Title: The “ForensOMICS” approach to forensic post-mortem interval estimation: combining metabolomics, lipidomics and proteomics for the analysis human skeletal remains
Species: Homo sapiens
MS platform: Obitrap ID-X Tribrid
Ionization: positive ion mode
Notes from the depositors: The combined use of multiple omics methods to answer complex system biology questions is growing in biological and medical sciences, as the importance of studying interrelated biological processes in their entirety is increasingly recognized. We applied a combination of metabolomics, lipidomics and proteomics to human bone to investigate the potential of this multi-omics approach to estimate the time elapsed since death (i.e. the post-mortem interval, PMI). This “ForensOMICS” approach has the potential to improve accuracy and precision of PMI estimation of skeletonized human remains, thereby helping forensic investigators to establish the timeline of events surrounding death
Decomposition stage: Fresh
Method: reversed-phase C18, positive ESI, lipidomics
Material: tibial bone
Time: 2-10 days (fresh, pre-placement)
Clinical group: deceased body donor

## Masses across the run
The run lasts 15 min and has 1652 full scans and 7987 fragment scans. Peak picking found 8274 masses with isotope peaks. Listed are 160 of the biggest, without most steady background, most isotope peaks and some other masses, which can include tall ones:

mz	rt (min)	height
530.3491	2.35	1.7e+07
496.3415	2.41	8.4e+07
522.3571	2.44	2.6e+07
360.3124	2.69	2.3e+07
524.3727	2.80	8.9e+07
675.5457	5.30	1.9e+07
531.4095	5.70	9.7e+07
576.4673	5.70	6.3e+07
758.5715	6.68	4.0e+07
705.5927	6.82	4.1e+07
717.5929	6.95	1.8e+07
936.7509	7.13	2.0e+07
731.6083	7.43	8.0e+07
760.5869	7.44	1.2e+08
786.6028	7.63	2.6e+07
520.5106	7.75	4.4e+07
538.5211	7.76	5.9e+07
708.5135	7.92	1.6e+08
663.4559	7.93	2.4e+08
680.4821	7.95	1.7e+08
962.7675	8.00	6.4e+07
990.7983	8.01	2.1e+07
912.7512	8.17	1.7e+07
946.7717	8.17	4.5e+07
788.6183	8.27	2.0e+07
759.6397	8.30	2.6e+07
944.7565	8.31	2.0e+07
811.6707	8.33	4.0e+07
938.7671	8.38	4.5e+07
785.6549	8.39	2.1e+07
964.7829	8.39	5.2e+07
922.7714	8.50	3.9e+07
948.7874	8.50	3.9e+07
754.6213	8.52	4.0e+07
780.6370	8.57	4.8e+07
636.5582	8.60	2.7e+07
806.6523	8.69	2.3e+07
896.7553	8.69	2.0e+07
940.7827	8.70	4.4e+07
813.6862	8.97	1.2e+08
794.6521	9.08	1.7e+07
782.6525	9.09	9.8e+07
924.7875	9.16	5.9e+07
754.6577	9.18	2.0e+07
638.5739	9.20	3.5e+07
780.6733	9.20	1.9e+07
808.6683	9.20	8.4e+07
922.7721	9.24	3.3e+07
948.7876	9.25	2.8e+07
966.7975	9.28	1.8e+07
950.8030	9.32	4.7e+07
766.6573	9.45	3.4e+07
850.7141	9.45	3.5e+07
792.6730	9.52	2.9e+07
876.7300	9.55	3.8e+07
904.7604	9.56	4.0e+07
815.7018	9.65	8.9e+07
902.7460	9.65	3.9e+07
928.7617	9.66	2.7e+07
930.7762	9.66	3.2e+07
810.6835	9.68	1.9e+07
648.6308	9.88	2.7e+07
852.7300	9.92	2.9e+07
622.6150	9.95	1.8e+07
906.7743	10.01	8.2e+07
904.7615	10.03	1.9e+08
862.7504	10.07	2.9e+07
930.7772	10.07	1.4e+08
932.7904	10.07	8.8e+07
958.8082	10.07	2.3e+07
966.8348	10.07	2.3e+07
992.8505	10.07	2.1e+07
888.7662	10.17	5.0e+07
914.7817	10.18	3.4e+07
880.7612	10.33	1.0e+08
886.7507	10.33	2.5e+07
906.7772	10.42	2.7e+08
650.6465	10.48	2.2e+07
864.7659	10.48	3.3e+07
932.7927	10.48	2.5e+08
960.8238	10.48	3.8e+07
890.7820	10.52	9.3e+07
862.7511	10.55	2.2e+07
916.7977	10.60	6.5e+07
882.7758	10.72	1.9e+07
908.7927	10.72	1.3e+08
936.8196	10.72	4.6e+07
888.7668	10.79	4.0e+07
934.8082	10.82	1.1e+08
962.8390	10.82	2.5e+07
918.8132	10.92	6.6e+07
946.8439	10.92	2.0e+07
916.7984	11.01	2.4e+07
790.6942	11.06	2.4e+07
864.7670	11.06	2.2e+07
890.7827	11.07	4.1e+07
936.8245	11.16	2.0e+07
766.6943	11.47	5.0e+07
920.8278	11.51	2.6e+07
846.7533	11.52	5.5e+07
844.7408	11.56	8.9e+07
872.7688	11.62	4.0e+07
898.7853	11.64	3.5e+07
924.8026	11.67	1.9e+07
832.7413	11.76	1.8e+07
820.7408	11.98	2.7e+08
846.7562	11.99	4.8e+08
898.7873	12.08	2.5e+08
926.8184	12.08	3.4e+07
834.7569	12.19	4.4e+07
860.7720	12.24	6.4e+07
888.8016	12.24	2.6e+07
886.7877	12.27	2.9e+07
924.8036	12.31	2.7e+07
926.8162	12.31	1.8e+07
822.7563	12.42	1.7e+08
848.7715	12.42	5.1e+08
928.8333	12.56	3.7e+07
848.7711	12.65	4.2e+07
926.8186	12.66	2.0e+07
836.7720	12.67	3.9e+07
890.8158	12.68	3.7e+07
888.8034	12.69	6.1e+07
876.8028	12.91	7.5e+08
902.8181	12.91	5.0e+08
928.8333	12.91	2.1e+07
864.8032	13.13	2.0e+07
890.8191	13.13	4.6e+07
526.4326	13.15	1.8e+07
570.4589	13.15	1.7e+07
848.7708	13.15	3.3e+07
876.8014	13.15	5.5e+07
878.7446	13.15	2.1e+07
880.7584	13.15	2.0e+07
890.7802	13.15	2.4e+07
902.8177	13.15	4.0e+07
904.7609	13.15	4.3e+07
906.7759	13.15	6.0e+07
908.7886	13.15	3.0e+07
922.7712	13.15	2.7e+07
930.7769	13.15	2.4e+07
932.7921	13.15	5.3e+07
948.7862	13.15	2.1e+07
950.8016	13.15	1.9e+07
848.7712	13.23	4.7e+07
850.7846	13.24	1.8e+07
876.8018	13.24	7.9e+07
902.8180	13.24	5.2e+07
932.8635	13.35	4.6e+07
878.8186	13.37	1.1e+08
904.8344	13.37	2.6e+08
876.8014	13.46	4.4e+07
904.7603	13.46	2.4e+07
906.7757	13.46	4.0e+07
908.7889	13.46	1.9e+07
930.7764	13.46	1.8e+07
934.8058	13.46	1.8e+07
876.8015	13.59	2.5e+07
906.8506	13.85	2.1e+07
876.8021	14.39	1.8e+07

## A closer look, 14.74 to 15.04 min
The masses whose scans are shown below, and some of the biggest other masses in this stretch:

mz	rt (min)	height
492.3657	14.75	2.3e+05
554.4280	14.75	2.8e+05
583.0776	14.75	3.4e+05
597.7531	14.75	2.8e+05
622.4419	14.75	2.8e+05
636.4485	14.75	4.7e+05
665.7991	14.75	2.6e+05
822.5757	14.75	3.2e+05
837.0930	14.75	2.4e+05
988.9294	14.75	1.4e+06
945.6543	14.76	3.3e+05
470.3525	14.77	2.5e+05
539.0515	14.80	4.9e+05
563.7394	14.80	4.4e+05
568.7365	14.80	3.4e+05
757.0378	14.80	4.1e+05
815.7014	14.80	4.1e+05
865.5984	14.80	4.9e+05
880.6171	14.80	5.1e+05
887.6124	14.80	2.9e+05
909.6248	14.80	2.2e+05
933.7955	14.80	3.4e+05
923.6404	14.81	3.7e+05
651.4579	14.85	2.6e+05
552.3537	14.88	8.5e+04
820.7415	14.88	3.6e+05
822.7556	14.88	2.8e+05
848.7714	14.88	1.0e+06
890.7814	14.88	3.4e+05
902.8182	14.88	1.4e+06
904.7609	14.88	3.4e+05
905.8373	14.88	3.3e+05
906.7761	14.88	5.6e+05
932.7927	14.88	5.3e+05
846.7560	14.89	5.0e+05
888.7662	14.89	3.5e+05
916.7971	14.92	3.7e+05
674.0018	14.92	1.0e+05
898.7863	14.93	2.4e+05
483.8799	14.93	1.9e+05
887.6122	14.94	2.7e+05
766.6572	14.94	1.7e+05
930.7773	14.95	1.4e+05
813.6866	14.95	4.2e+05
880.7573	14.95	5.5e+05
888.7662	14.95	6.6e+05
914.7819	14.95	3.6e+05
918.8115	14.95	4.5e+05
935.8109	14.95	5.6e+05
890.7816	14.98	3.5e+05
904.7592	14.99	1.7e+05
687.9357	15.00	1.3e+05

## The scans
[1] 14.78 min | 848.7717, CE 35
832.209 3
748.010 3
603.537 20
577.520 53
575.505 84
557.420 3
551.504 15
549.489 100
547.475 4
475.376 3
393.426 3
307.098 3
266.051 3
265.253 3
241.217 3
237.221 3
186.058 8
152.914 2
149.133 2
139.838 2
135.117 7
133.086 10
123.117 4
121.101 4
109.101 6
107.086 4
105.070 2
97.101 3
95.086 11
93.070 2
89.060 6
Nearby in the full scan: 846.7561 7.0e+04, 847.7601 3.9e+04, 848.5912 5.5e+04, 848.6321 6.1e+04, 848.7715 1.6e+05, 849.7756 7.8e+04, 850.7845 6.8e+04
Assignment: Lipid: TG 50:2 (C53H98O6, [M+NH4]+). Sum composition; the individual chains are not resolved.
Peak assignments:
- m/z 603.537 C39H71O4+
- m/z 577.520 C37H69O4+
- m/z 575.505 C37H67O4+
- m/z 551.504 C35H67O4+
- m/z 549.489 C35H65O4+
- m/z 109.101 C8H13+
- m/z 95.086 C7H11+

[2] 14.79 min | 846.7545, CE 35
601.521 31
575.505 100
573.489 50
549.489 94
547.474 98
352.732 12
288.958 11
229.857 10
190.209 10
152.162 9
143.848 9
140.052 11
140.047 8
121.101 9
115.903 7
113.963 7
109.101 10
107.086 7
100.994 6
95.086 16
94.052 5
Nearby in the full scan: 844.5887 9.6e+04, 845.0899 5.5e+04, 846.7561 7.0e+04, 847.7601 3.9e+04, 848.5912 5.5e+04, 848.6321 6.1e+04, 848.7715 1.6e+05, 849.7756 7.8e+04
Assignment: Lipid: TG 50:3 (C53H96O6, [M+NH4]+).
Peak assignments:
- m/z 601.521 C39H69O4+
- m/z 575.505 C37H67O4+
- m/z 573.489 C37H65O4+
- m/z 549.489 C35H65O4+
- m/z 547.474 C35H63O4+
- m/z 109.101 C8H13+
- m/z 107.086 C8H11+
- m/z 95.086 C7H11+

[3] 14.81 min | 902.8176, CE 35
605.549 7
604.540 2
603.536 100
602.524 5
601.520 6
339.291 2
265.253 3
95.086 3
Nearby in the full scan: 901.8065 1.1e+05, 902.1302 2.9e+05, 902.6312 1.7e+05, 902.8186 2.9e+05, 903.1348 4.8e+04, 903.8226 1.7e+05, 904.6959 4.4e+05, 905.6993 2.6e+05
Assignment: Lipid: TG 54:3 (C57H104O6, [M+NH4]+). Sum composition; the individual chains are not resolved.
Peak assignments:
- m/z 605.549 C39H73O4+
- m/z 603.536 C39H71O4+
- m/z 601.520 C39H69O4+

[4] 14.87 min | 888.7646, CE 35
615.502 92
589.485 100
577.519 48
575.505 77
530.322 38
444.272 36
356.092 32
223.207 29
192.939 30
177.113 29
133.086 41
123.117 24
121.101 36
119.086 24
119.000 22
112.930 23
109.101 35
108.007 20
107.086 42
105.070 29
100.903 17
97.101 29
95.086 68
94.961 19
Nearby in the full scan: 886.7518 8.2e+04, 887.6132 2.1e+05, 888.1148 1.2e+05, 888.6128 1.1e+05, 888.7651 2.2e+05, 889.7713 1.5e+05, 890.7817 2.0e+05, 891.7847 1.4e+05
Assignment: Ion formula C55H102NO7+; adduct and structure open. Confidence 0.92. Class: Glycerolipids. A better scan would help confirm this.
Peak assignments:
- m/z 589.485 C37H65O5+
- m/z 577.519 C37H69O4+
- m/z 575.505 C37H67O4+
- m/z 223.207 C15H27O+
- m/z 123.117 C9H15+
- m/z 119.086 C9H11+
- m/z 109.101 C8H13+
- m/z 107.086 C8H11+
- m/z 105.070 C8H9+
- m/z 97.101 C7H13+
- m/z 95.086 C7H11+

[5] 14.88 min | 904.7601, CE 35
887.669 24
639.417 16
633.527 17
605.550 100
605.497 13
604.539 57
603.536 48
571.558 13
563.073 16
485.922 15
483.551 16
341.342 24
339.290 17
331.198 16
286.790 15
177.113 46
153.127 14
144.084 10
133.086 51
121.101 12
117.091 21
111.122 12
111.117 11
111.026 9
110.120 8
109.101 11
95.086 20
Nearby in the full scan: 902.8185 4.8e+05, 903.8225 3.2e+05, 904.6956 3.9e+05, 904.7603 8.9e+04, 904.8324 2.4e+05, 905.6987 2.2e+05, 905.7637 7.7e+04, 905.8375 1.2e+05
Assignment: Fragments with one fitting formula: 153.127 C10H17O+, 133.086 C6H13O3+, 117.091 C6H13O2+, 111.117 C8H15+, 109.101 C8H13+, 95.086 C7H11+. Possible markers: 133.086 (polyethylene glycol unit). Formula: undetermined. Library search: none. The spectrum may be mixed.

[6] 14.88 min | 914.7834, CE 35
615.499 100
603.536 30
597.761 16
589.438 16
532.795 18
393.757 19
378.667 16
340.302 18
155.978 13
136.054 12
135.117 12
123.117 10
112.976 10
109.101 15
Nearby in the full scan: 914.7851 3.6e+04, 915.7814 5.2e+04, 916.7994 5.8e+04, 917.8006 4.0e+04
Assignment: Fragments with one fitting formula: 123.117 C9H15+, 109.101 C8H13+. Formula: undetermined. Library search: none.

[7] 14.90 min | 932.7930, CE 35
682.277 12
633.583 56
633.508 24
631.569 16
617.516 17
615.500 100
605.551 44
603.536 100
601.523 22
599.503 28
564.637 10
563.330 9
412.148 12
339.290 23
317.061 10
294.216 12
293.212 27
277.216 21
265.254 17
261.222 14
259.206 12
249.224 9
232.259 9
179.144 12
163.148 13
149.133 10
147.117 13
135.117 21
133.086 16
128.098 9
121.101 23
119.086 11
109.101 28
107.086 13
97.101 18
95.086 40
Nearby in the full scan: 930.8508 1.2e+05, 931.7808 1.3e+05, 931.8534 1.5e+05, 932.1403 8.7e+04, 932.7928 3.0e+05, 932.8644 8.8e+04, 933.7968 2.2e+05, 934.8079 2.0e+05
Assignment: Ion C57H106NO8+, likely [M+NH4]+ of C57H102O8; structure open. Confidence 0.88. Class: Glycerolipids.
Peak assignments:
- m/z 633.583 C41H77O4+
- m/z 633.508 C39H69O6+
- m/z 631.569 C41H75O4+
- m/z 617.516 C39H69O5+
- m/z 615.500 C39H67O5+
- m/z 605.551 C39H73O4+
- m/z 603.536 C39H71O4+
- m/z 599.503 C39H67O4+
- m/z 339.290 C21H39O3+
- m/z 293.212 C18H29O3+
- m/z 277.216 C18H29O2+
- m/z 265.254 C18H33O+
- m/z 261.222 C18H29O+
- m/z 259.206 C18H27O+
- m/z 179.144 C12H19O+
- m/z 163.148 C12H19+
- m/z 149.133 C11H17+
- m/z 147.117 C11H15+
- m/z 119.086 C9H11+
- m/z 109.101 C8H13+
- m/z 107.086 C8H11+
- m/z 97.101 C7H13+
- m/z 95.086 C7H11+

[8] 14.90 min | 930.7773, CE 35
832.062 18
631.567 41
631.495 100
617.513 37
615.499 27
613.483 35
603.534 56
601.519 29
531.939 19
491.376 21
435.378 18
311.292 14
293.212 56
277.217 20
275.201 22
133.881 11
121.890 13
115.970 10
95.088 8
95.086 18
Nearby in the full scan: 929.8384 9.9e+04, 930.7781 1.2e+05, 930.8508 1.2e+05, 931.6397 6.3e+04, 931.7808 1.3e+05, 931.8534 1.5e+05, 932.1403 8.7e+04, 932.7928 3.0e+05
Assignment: Best ion formula, uncertain: C57H104NO8+. Confidence 0.85. The spectrum may be mixed.
Peak assignments:
- m/z 631.567 C41H75O4+
- m/z 631.495 C39H67O6+
- m/z 617.513 C39H69O5+
- m/z 615.499 C39H67O5+
- m/z 613.483 C39H65O5+
- m/z 603.534 C39H71O4+
- m/z 601.519 C39H69O4+
- m/z 491.376 C33H49NO2+•
- m/z 293.212 C18H29O3+
- m/z 277.217 C18H29O2+
- m/z 275.201 C18H27O2+
- m/z 95.086 C7H11+

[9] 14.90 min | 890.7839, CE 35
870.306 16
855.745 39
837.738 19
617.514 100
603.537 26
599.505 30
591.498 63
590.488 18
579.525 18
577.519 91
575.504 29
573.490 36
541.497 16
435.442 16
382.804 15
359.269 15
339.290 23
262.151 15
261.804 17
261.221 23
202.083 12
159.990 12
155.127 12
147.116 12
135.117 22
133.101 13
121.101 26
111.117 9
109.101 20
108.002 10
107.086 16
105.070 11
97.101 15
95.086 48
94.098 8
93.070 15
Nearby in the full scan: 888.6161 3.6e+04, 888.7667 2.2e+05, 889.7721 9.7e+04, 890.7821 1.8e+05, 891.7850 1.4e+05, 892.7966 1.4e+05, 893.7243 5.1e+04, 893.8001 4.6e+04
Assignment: Best ion formula, uncertain: C55H104NO7+.
Peak assignments:
- m/z 855.745 C55H99O6+ (H2O + NH3 lost)
- m/z 617.514 C39H69O5+
- m/z 603.537 C39H71O4+
- m/z 591.498 C37H67O5+
- m/z 577.519 C37H69O4+
- m/z 575.504 C37H67O4+
- m/z 573.490 C37H65O4+
- m/z 541.497 C37H65O2+
- m/z 339.290 C21H39O3+
- m/z 261.221 C18H29O+
- m/z 147.116 C11H15+
- m/z 133.101 C10H13+
- m/z 111.117 C8H15+
- m/z 109.101 C8H13+
- m/z 107.086 C8H11+
- m/z 105.070 C8H9+
- m/z 97.101 C7H13+
- m/z 95.086 C7H11+
- m/z 93.070 C7H9+

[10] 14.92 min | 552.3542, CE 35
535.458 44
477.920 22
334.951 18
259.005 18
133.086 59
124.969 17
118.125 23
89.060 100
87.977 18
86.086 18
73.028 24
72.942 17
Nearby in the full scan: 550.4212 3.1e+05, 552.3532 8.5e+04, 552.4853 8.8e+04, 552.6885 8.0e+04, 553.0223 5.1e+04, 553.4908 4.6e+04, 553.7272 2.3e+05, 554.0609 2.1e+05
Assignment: Best ion formula, uncertain: C30H50NO8+. The spectrum may be mixed.

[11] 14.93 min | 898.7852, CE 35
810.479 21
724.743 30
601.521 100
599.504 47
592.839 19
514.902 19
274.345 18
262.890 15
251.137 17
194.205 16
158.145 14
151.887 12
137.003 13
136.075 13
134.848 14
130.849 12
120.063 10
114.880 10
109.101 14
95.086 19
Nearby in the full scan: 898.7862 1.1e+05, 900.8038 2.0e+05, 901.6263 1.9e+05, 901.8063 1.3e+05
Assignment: Ion formula C55H105NNaO6+; adduct and structure open. This ion alone may not settle the call.

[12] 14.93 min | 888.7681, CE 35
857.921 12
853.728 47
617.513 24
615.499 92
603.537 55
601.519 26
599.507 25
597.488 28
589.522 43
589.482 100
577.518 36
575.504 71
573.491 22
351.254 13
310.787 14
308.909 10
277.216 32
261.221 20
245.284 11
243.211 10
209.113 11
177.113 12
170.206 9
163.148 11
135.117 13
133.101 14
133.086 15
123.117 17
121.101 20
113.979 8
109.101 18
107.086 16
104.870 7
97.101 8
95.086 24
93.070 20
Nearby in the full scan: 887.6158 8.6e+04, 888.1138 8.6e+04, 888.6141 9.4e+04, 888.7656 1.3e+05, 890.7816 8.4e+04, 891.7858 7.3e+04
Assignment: Best ion formula, uncertain: C55H102NO7+.
Peak assignments:
- m/z 853.728 C55H97O6+ (H2O + NH3 lost)
- m/z 617.513 C39H69O5+
- m/z 615.499 C39H67O5+
- m/z 603.537 C39H71O4+
- m/z 601.519 C39H69O4+
- m/z 589.482 C37H65O5+
- m/z 577.518 C37H69O4+
- m/z 575.504 C37H67O4+
- m/z 573.491 C37H65O4+
- m/z 351.254 C21H35O4+
- m/z 277.216 C18H29O2+
- m/z 261.221 C18H29O+
- m/z 243.211 C18H27+
- m/z 163.148 C12H19+
- m/z 133.101 C10H13+
- m/z 123.117 C9H15+
- m/z 109.101 C8H13+
- m/z 107.086 C8H11+
- m/z 97.101 C7H13+
- m/z 95.086 C7H11+
- m/z 93.070 C7H9+

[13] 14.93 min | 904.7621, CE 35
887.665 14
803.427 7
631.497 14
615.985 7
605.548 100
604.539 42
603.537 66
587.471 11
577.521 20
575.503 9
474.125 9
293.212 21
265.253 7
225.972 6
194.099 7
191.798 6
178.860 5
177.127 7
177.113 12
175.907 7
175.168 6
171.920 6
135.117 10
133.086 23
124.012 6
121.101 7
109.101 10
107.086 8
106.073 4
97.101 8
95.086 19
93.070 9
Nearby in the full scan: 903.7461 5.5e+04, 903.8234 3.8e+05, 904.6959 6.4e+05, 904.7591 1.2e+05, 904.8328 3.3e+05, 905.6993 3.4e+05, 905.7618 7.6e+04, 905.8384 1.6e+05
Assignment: Best ion formula, uncertain: C55H102NO8+. Confidence 0.56. The spectrum may be mixed.
Peak assignments:
- m/z 605.548 C39H73O4+
- m/z 603.537 C39H71O4+
- m/z 577.521 C37H69O4+
- m/z 575.503 C37H67O4+
- m/z 293.212 C18H29O3+
- m/z 265.253 C18H33O+
- m/z 177.127 C12H17O+
- m/z 109.101 C8H13+
- m/z 107.086 C8H11+
- m/z 97.101 C7H13+
- m/z 95.086 C7H11+
- m/z 93.070 C7H9+

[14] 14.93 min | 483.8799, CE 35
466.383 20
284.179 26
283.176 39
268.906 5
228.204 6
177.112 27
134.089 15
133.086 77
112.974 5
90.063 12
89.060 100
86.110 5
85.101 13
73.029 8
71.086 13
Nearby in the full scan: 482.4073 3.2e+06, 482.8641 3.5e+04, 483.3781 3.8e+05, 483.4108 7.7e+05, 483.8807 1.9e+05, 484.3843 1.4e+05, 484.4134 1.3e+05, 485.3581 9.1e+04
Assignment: Fragments with one fitting formula: 133.086 C6H13O3+, 89.060 C4H9O2+, 85.101 C6H13+, 73.029 C3H5O2+, 71.086 C5H11+. Possible markers: 133.086 (polyethylene glycol unit), 89.060 (polyethylene glycol unit). Formula: undetermined. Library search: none. The spectrum may be mixed.

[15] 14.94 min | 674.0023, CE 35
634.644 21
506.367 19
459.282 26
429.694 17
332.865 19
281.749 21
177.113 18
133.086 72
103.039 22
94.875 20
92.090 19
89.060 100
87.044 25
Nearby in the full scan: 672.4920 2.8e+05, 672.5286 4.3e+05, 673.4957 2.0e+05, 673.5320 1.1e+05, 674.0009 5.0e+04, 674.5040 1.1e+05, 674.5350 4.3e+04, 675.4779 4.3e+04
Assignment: Fragments with one fitting formula: 133.086 C6H13O3+, 103.039 C4H7O3+, 89.060 C4H9O2+, 87.044 C4H7O2+. Possible markers: 133.086 (polyethylene glycol unit), 89.060 (polyethylene glycol unit). Formula: undetermined. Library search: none. The spectrum may be mixed.

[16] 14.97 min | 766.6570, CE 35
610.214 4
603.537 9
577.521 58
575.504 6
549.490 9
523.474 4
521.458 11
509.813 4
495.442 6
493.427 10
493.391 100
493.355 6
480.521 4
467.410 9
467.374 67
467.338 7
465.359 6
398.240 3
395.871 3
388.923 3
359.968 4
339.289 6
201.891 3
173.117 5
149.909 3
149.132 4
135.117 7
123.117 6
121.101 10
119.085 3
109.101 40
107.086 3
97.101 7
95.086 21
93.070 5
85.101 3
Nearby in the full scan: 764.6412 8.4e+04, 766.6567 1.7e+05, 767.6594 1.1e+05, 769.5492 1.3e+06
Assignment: Best ion formula, uncertain: C46H88NO7+.
Peak assignments:
- m/z 603.537 C39H71O4+
- m/z 577.521 C37H69O4+
- m/z 575.504 C37H67O4+
- m/z 549.490 C35H65O4+
- m/z 523.474 C33H63O4+
- m/z 521.458 C33H61O4+
- m/z 495.442 C31H59O4+
- m/z 493.427 C31H57O4+
- m/z 493.391 C30H53O5+
- m/z 467.410 C29H55O4+
- m/z 467.374 C28H51O5+
- m/z 467.338 C27H47O6+
- m/z 465.359 C28H49O5+
- m/z 339.289 C21H39O3+
- m/z 173.117 C9H17O3+
- m/z 123.117 C9H15+
- m/z 109.101 C8H13+
- m/z 97.101 C7H13+
- m/z 95.086 C7H11+
- m/z 93.070 C7H9+

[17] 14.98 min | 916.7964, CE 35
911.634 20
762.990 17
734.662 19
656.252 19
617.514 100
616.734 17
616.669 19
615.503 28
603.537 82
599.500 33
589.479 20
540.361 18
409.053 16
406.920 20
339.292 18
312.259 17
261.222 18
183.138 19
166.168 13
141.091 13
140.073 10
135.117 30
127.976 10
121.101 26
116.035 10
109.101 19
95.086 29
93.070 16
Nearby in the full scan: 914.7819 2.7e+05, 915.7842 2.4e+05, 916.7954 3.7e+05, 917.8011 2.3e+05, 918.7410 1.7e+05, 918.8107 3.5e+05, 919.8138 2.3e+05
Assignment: Best ion formula, uncertain: C57H106NO7+.
Peak assignments:
- m/z 617.514 C39H69O5+
- m/z 603.537 C39H71O4+
- m/z 339.292 C24H37N+•
- m/z 261.222 C18H29O+
- m/z 183.138 C11H19O2+
- m/z 141.091 C8H13O2+
- m/z 109.101 C8H13+
- m/z 95.086 C7H11+
- m/z 93.070 C7H9+

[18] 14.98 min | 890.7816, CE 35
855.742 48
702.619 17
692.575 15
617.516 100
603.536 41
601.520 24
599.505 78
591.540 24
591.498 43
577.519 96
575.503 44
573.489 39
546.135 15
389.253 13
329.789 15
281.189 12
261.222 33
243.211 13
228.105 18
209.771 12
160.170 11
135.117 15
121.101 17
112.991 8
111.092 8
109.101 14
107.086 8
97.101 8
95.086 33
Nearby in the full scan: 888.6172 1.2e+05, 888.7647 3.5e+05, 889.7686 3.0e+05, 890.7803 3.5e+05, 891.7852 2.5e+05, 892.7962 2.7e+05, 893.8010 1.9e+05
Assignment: Ion C55H104NO7+, likely [M+NH4]+ of C55H100O7; structure open. Confidence 0.87. Class: Glycerolipids.
Peak assignments:
- m/z 855.742 C55H99O6+ (H2O + NH3 lost)
- m/z 702.619 C45H82O5+•
- m/z 617.516 C39H69O5+
- m/z 603.536 C39H71O4+
- m/z 601.520 C39H69O4+
- m/z 591.498 C37H67O5+
- m/z 577.519 C37H69O4+
- m/z 575.503 C37H67O4+
- m/z 573.489 C37H65O4+
- m/z 389.253 C20H37O7+
- m/z 261.222 C18H29O+
- m/z 243.211 C18H27+
- m/z 160.170 C9H22NO+
- m/z 109.101 C8H13+
- m/z 107.086 C8H11+
- m/z 97.101 C7H13+
- m/z 95.086 C7H11+

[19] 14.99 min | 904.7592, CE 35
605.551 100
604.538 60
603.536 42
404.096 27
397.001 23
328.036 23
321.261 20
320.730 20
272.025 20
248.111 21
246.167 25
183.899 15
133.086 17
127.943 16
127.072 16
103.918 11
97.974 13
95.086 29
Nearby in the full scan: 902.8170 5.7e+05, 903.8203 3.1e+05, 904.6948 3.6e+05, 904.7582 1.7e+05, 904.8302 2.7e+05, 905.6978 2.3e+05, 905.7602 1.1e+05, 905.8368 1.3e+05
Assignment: Fragments with one fitting formula: 133.086 C6H13O3+, 95.086 C7H11+. Possible markers: 133.086 (polyethylene glycol unit). Formula: undetermined. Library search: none. The spectrum may be mixed.

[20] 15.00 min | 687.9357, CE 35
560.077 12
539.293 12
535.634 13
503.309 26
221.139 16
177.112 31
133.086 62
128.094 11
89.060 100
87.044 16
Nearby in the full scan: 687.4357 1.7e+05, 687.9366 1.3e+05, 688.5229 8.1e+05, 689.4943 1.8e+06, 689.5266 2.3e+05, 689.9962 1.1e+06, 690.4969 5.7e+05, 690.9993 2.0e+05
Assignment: Fragments with one fitting formula: 133.086 C6H13O3+, 89.060 C4H9O2+, 87.044 C4H7O2+. Possible markers: 133.086 (polyethylene glycol unit), 89.060 (polyethylene glycol unit). Formula: undetermined. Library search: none. The spectrum may be mixed.

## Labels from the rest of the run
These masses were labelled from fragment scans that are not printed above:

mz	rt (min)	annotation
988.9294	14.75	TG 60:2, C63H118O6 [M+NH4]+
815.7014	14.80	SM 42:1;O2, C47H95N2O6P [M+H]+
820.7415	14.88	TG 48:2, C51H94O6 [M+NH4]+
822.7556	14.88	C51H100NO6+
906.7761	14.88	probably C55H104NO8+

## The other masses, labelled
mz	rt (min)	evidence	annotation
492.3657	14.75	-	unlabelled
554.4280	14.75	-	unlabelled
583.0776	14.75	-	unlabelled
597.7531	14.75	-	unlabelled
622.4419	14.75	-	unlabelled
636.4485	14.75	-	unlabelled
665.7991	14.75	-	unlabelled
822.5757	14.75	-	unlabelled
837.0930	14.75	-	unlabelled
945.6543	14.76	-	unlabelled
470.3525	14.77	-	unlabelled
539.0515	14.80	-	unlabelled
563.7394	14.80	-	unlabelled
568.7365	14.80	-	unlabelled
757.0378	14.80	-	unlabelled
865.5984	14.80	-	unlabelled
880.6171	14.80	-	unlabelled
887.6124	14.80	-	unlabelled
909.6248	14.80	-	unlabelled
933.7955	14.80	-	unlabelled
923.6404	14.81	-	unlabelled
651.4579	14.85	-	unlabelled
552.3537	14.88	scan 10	tentatively C30H50NO8+ (the spectrum may be mixed)
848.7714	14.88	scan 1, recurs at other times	TG 50:2, C53H98O6 [M+NH4]+ (perhaps background, or a peak's tail)
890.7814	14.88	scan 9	tentatively C55H104NO7+
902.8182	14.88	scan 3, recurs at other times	TG 54:3, C57H104O6 [M+NH4]+ (perhaps background, or a peak's tail)
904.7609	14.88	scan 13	tentatively C55H102NO8+ (the spectrum may be mixed)
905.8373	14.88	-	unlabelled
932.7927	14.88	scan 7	probably C57H102O8 [M+NH4]+
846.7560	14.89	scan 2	TG 50:3, C53H96O6 [M+NH4]+
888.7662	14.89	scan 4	probably C55H102NO7+
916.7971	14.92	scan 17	tentatively C57H106NO7+
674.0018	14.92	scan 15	unlabelled
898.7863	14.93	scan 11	probably C55H105NNaO6+
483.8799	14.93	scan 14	unlabelled
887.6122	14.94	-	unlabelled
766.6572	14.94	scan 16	tentatively C46H88NO7+
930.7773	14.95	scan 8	tentatively C57H104NO8+ (the spectrum may be mixed)
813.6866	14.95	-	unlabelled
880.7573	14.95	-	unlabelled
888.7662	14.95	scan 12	tentatively C55H102NO7+
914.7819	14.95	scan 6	unlabelled
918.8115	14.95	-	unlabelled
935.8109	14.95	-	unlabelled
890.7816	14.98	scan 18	probably C55H100O7 [M+NH4]+
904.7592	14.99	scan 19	unlabelled
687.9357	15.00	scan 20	unlabelled